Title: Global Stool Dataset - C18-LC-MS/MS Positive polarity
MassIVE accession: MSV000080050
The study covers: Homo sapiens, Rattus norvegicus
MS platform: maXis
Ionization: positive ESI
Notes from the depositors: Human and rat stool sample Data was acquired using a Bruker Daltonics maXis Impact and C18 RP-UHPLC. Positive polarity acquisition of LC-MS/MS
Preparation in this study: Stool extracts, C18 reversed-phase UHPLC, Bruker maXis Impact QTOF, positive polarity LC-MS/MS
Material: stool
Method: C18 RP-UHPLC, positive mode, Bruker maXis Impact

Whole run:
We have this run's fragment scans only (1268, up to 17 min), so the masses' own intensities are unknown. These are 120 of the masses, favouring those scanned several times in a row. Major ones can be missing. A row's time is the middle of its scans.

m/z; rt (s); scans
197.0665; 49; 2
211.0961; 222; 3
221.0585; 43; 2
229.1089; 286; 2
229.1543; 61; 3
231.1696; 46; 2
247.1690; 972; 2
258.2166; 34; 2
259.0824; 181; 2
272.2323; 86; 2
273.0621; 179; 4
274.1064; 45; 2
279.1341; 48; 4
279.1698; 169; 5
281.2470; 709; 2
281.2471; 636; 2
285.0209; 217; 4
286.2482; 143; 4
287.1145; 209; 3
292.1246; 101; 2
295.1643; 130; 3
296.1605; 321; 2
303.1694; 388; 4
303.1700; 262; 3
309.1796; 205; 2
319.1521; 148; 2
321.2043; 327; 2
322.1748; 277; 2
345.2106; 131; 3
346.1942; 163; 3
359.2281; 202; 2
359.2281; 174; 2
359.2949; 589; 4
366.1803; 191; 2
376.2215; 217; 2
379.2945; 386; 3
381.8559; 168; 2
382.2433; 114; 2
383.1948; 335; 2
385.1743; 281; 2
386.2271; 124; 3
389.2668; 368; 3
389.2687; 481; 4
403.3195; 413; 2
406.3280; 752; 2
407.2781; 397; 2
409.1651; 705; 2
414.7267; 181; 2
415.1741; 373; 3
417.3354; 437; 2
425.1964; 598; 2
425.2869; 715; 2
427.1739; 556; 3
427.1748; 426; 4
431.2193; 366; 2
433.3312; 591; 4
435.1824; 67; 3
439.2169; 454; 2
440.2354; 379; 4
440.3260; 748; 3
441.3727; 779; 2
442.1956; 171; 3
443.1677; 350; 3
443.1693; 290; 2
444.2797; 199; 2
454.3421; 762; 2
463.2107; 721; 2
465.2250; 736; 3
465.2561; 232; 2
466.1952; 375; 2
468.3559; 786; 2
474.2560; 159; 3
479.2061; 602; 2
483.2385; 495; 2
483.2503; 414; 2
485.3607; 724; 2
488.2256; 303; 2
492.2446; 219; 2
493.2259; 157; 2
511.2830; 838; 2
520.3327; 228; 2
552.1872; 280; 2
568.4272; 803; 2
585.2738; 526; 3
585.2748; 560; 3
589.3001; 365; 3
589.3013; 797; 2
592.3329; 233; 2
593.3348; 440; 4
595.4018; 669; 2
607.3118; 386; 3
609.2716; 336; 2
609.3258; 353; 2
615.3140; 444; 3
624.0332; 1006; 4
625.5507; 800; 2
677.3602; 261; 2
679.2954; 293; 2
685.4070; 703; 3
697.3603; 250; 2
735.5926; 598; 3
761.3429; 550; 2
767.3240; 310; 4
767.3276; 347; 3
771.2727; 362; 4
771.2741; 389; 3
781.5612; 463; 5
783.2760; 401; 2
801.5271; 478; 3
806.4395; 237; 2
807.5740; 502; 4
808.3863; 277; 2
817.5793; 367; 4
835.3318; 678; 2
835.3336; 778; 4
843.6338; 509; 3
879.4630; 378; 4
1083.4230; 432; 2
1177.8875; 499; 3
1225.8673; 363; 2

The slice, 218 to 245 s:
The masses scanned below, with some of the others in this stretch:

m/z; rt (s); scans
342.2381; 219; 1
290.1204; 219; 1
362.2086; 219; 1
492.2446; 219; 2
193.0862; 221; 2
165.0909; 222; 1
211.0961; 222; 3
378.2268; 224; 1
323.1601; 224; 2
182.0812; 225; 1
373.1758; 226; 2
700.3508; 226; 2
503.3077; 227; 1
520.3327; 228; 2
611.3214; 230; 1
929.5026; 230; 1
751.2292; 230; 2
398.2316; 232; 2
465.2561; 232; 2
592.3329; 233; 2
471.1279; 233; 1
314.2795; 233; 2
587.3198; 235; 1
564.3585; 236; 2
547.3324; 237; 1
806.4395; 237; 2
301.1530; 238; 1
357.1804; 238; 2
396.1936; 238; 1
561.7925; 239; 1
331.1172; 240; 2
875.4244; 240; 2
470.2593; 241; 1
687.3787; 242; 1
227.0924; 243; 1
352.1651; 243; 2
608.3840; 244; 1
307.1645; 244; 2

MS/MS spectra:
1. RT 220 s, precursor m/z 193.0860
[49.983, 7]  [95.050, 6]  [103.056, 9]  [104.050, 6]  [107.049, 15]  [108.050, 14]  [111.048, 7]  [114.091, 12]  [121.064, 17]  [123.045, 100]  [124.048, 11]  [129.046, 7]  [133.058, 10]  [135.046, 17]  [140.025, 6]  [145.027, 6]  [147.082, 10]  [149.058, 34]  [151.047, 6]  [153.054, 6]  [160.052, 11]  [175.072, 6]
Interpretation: The ion is C11H13O3+.
Annotated peaks: 95.050 C6H7O+ (loss of C5H6O2); 107.049 C7H7O+ (loss of C4H6O2); 121.064 C8H9O+ (loss of C3H4O2); 123.045 C7H7O2+ (loss of C4H6O); 145.027 C9H5O2+; 153.054 C8H9O3+ (loss of C3H4); 160.052 C10H8O2+•

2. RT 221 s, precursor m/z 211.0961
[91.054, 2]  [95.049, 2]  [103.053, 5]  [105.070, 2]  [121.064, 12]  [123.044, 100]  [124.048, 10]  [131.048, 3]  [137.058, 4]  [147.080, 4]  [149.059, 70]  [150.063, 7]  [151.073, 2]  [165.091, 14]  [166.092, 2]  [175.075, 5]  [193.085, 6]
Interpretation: [M+H]+ of C11H14O4; best candidate, uncertain: O=C(O)CCCCc1cc(O)cc(O)c1.
Structure candidates for C11H14O4 [M+H]+, most likely first: 59% O=C(O)CCCCc1cc(O)cc(O)c1; 6% 5-34DiHydroxyPhenylValeric acid, O=C(O)CCCCc1ccc(O)c(O)c1; 35% other
Annotated peaks: 103.053 C8H7+; 121.064 C8H9O+ (loss of C3H6O3); 123.044 C7H7O2+ (loss of C4H8O2); 147.080 C10H11O+ (loss of CH2O2 + H2O); 149.059 C9H9O2+ (loss of C2H6O2); 165.091 C10H13O2+ (loss of CH2O2); 175.075 C11H11O2+ (loss of 2 H2O); 193.085 C11H13O3+ (loss of H2O)

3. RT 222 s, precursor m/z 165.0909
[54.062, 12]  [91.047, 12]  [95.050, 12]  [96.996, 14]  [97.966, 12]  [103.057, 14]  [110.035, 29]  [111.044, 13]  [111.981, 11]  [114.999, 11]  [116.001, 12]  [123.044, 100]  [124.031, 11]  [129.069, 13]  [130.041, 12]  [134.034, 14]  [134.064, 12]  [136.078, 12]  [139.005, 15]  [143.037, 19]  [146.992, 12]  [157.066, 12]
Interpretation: The ion is C10H13O2+. May be an in-source fragment. Much of the strong signal is not assigned to this ion.

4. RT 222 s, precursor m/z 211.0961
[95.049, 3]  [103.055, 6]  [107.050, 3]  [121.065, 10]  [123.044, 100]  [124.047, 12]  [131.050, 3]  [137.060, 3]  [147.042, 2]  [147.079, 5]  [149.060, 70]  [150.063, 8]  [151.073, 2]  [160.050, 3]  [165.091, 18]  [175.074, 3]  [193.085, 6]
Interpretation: [M+H]+ of C11H14O4; best candidate, uncertain: O=C(O)CCCCc1cc(O)cc(O)c1.
Structure candidates for C11H14O4 [M+H]+, most likely first: 58% O=C(O)CCCCc1cc(O)cc(O)c1; 6% 5-34DiHydroxyPhenylValeric acid, O=C(O)CCCCc1ccc(O)c(O)c1; 36% other
Annotated peaks: 103.055 C8H7+; 121.065 C8H9O+ (loss of C3H6O3); 123.044 C7H7O2+ (loss of C4H8O2); 147.079 C10H11O+ (loss of CH2O2 + H2O); 149.060 C9H9O2+ (loss of C2H6O2); 165.091 C10H13O2+ (loss of CH2O2); 193.085 C11H13O3+ (loss of H2O)

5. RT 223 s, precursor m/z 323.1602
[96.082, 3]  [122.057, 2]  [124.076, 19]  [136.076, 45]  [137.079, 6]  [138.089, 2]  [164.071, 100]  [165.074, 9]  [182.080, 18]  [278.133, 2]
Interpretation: Ion formula probably C16H23N2O5+.
Annotated peaks: 124.076 C7H10NO+; 136.076 C8H10NO+; 164.071 C9H10NO2+; 182.080 C9H12NO3+

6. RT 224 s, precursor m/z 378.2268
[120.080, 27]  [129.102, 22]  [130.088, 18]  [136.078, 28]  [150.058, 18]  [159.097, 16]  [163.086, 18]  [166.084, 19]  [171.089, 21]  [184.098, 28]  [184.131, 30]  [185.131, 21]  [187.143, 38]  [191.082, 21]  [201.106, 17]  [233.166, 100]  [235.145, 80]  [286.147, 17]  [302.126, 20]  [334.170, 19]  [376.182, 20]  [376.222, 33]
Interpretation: Fragments with one fitting formula: 120.080 C8H10N+.

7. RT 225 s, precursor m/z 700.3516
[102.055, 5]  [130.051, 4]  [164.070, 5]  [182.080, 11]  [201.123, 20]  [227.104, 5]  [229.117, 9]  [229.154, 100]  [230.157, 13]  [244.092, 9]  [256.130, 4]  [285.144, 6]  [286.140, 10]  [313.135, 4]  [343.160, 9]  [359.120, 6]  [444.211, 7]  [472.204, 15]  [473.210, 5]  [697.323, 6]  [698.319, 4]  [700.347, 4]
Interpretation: Ion formula probably C30H50N7O12+.
Annotated peaks: 102.055 C4H8NO2+; 164.070 C9H10NO2+; 182.080 C9H12NO3+; 201.123 C9H17N2O3+; 229.154 C11H21N2O3+; 256.130 C12H14N7+; 444.211 C23H30N3O6+; 472.204 C19H30N5O9+; 700.347 C30H50N7O12+ precursor

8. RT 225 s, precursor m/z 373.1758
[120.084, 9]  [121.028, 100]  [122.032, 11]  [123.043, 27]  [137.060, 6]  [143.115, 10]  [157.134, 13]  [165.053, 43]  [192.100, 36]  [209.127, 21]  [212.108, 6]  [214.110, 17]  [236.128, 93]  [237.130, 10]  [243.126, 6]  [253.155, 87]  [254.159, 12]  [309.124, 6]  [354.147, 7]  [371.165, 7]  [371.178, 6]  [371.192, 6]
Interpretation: C20H25N2O5+; most likely C20H24N2O5 as [M+H]+. No structure assigned. Class: Benzene and substituted derivatives.
Structure candidates for C20H24N2O5 [M+H]+, most likely first: 14% O=C(CCc1ccc(O)c(O)c1)NCCCCNC(=O)c1ccc(O)cc1 (in silico); 4% O=C(CCc1ccc(O)c(O)c1)NCCCCNC(=O)c1ccccc1O (in silico); 82% other
Annotated peaks: 121.028 C7H5O2+; 123.043 C7H7O2+; 137.060 C8H9O2+; 165.053 C9H9O3+; 192.100 C11H14NO2+; 209.127 C11H17N2O2+; 214.110 C13H14N2O+•; 236.128 C13H18NO3+; 253.155 C13H21N2O3+; 309.124 C18H17N2O3+

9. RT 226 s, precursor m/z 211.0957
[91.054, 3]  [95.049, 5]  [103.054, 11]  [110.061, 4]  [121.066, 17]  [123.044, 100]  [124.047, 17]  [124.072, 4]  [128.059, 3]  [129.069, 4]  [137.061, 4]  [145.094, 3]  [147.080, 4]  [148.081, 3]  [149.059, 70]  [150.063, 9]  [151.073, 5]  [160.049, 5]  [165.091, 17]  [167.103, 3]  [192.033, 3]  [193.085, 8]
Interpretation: [M+H]+ of C11H14O4; best candidate, uncertain: O=C(O)CCCCc1cc(O)cc(O)c1.
Structure candidates for C11H14O4 [M+H]+, most likely first: 57% O=C(O)CCCCc1cc(O)cc(O)c1; 6% 5-34DiHydroxyPhenylValeric acid, O=C(O)CCCCc1ccc(O)c(O)c1; 37% other
Annotated peaks: 95.049 C6H7O+; 103.054 C8H7+; 123.044 C7H7O2+ (loss of C4H8O2); 149.059 C9H9O2+ (loss of C2H6O2); 165.091 C10H13O2+ (loss of CH2O2); 193.085 C11H13O3+ (loss of H2O)

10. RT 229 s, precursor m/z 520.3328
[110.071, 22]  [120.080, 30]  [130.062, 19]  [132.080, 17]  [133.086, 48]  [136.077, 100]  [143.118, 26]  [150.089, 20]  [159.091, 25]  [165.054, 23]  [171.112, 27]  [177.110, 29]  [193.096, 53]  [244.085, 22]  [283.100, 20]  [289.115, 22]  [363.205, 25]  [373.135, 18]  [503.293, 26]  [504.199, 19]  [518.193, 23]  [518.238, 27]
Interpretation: Ion formula probably C22H50NO12+. This scan alone may not settle the call.

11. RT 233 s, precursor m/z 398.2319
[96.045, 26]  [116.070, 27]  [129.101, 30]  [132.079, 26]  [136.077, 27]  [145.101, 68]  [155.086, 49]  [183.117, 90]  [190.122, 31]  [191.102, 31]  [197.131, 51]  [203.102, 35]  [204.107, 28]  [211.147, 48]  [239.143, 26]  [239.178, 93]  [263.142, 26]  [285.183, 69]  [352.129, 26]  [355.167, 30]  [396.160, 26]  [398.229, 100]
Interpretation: C24H32NO4+; most likely C24H31NO4 as [M+H]+. No structure assigned.

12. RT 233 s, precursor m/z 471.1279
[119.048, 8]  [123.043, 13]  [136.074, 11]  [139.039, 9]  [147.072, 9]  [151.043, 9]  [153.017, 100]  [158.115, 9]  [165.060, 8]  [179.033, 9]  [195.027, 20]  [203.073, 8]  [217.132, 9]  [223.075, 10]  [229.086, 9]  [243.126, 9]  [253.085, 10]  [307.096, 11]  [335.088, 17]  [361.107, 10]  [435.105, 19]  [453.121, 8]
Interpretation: Ion formula probably C24H23O10+.
Annotated peaks: 119.048 C8H7O+; 123.043 C7H7O2+; 139.039 C7H7O3+; 153.017 C7H5O4+; 179.033 C9H7O4+; 195.027 C9H7O5+; 223.075 C15H11O2+; 229.086 C14H13O3+; 253.085 C16H13O3+; 307.096 C19H15O4+; 335.088 C20H15O5+; 361.107 C22H17O5+; 435.105 C24H19O8+ (loss of 2 H2O)

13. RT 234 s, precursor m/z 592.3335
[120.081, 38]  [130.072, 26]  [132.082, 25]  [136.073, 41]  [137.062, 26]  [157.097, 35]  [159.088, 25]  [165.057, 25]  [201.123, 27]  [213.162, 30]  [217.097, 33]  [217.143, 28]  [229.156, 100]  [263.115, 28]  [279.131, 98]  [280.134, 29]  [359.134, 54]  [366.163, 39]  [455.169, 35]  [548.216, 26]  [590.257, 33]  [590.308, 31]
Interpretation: C29H46N5O8+; most likely C29H45N5O8 as [M+H]+. No structure assigned. Class: Polypeptides. This scan alone may not settle the call.
Annotated peaks: 120.081 C8H10N+; 157.097 C7H13N2O2+; 159.088 C5H11N4O2+; 165.057 C12H7N+•; 201.123 C9H17N2O3+; 213.162 C16H21+; 217.097 C12H13N2O2+; 229.156 C14H19N3+•; 279.131 C14H19N2O4+; 359.134 C17H19N4O5+; 366.163 C17H24N3O6+

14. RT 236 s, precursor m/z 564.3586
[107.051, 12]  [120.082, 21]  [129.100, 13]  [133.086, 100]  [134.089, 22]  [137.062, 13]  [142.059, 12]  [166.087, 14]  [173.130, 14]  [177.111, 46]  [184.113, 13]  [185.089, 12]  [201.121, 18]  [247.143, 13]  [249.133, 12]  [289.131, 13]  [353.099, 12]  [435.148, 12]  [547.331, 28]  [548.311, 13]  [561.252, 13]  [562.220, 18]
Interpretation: Likely dodecaethylene glycol, OCCOCCOCCOCCOCCOCCOCCOCCOCCOCCOCCOCCO (C24H50O13, [M+NH4]+).

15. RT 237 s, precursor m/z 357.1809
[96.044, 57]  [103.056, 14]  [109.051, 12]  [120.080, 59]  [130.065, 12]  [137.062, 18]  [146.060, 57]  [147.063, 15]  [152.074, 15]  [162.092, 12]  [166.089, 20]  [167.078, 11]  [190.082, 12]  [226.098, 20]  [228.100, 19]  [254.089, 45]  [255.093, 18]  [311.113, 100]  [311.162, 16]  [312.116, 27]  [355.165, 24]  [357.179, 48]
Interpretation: Ion formula probably C20H25N2O4+.
Annotated peaks: 96.044 C5H6NO+; 109.051 C6H7NO+•; 120.080 C8H10N+; 130.065 C9H8N+; 146.060 C9H8NO+; 162.092 C10H12NO+; 226.098 C15H14O2+•; 228.100 C14H14NO2+; 311.113 C18H17NO4+•; 357.179 C20H25N2O4+ precursor

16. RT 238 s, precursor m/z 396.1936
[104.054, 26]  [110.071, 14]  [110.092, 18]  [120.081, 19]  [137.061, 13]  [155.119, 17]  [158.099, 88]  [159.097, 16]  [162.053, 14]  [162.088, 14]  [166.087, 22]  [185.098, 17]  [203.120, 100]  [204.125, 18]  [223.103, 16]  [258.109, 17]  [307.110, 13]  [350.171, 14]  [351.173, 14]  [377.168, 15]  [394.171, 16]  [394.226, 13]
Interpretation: Neutral losses: CH3NO to 351.173.

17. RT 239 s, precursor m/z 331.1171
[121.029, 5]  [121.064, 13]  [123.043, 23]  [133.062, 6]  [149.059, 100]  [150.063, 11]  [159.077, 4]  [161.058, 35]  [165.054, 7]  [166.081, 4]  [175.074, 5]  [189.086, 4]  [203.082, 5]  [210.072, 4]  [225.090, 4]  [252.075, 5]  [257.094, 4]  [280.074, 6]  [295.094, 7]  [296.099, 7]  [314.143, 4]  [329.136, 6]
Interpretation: C18H19O6+; most likely C18H18O6 as [M+H]+. No structure assigned. Class: Furanoid lignans.
Structure candidates for C18H18O6 [M+H]+, most likely first: 13% 3,4-bis[(3,4-dihydroxyphenyl)methyl]oxolan-2-one, O=C1OCC(Cc2ccc(O)c(O)c2)C1Cc1ccc(O)c(O)c1; 6% O=C1OCC(Cc2cc(O)cc(O)c2)C1Cc1cc(O)cc(O)c1 (in silico); 81% other
Annotated peaks: 121.029 C7H5O2+; 121.064 C8H9O+; 123.043 C7H7O2+; 149.059 C9H9O2+; 161.058 C10H9O2+; 165.054 C9H9O3+; 175.074 C11H11O2+; 225.090 C15H13O2+; 295.094 C18H15O4+ (loss of 2 H2O)

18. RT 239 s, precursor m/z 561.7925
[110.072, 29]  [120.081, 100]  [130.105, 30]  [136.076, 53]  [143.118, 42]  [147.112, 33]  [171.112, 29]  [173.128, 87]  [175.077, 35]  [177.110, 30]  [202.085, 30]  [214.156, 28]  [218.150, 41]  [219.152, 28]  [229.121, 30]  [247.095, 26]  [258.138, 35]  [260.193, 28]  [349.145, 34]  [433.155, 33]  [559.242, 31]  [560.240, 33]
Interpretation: Fragments with one fitting formula: 147.112 C6H15N2O2+, 143.118 C7H15N2O+, 120.081 C8H10N+.

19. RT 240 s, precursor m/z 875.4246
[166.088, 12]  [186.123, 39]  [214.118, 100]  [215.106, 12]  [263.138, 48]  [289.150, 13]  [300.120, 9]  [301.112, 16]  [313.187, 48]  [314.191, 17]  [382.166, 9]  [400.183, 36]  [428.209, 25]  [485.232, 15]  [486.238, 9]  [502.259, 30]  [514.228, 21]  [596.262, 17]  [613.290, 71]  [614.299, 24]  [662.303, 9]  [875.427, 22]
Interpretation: Ion formula probably C39H59N10O13+.
Annotated peaks: 186.123 C8H16N3O2+; 214.118 C9H16N3O3+; 215.106 C14H15O2+; 263.138 C14H19N2O3+; 875.427 C39H59N10O13+ precursor

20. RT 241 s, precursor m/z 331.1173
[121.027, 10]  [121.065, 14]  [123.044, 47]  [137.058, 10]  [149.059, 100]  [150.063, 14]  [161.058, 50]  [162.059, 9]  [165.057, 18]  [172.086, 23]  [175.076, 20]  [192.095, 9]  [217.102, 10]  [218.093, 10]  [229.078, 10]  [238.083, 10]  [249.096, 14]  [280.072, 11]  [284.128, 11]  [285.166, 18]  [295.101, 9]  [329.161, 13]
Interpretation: C18H19O6+; most likely C18H18O6 as [M+H]+. No structure assigned.
Annotated peaks: 121.027 C7H5O2+; 121.065 C8H9O+; 123.044 C7H7O2+; 149.059 C9H9O2+; 161.058 C10H9O2+; 238.083 C12H14O5+•; 280.072 C17H12O4+•

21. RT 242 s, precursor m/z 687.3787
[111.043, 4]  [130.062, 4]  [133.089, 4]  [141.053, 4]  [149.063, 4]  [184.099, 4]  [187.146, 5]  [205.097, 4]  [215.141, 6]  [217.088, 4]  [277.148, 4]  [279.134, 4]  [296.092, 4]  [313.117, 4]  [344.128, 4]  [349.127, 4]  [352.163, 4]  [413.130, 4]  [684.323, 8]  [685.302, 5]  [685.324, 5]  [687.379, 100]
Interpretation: Ion formula probably C29H60NaO16+. Another ion of the same compound would help confirm this.

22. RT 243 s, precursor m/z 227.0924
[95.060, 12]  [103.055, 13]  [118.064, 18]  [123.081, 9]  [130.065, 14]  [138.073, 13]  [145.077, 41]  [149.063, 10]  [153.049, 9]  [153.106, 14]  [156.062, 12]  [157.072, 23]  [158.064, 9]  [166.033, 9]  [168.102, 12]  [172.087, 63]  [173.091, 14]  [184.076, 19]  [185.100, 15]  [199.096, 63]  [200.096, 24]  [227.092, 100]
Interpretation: Neutral losses: CO to 199.096. Fragments with one fitting formula: 130.065 C9H8N+, 123.081 C8H11O+, 103.055 C8H7+, 95.060 C5H7N2+.

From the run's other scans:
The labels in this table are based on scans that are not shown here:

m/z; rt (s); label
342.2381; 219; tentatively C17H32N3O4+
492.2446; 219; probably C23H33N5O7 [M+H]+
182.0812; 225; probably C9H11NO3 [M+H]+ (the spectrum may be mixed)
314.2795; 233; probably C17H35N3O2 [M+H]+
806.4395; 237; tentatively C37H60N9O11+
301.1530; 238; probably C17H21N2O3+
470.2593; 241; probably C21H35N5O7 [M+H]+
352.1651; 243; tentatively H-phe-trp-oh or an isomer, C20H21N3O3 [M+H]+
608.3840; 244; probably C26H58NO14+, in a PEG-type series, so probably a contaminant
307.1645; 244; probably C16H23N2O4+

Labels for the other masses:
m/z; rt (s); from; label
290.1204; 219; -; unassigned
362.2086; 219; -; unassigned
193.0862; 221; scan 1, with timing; probably [M+H-H2O]+ of the molecule that gives 211.0961 (tentatively O=C(O)CCCCc1cc(O)cc(O)c1)
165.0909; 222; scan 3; probably C10H13O2+ (the spectrum may be mixed)
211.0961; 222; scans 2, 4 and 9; tentatively O=C(O)CCCCc1cc(O)cc(O)c1, C11H14O4 [M+H]+
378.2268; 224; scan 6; unassigned
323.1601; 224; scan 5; tentatively C16H23N2O5+
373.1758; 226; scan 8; probably C20H24N2O5 [M+H]+
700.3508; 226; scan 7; tentatively C30H50N7O12+
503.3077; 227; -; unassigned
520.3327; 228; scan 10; tentatively C22H50NO12+, in a PEG-type series, so probably a contaminant
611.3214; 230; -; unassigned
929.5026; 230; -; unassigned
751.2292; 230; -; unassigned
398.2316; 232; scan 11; probably C24H31NO4 [M+H]+
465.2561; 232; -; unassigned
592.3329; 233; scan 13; probably C29H45N5O8 [M+H]+
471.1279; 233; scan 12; tentatively C24H23O10+
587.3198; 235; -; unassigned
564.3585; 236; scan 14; likely dodecaethylene glycol, C24H50O13 [M+NH4]+, usually a lab contaminant
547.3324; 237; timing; probably [M+H]+ of the molecule that gives 564.3585 (likely dodecaethylene glycol), usually a lab contaminant
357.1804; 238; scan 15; tentatively C20H25N2O4+
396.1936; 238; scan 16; unassigned
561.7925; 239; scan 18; unassigned
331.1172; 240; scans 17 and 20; probably C18H18O6 [M+H]+
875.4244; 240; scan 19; tentatively C39H59N10O13+
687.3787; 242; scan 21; tentatively C29H60NaO16+, in a PEG-type series, so probably a contaminant
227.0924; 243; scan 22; unassigned

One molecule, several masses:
- At 222 s, 2 masses probably come from one molecule, tentatively O=C(O)CCCCc1cc(O)cc(O)c1 (C11H14O4): 211.0961 [M+H]+ and 193.0862 [M+H-H2O]+.
- At 236 s, 2 masses probably come from one molecule, likely dodecaethylene glycol (C24H50O13), usually a lab contaminant: 564.3585 [M+NH4]+ and 547.3324 [M+H]+.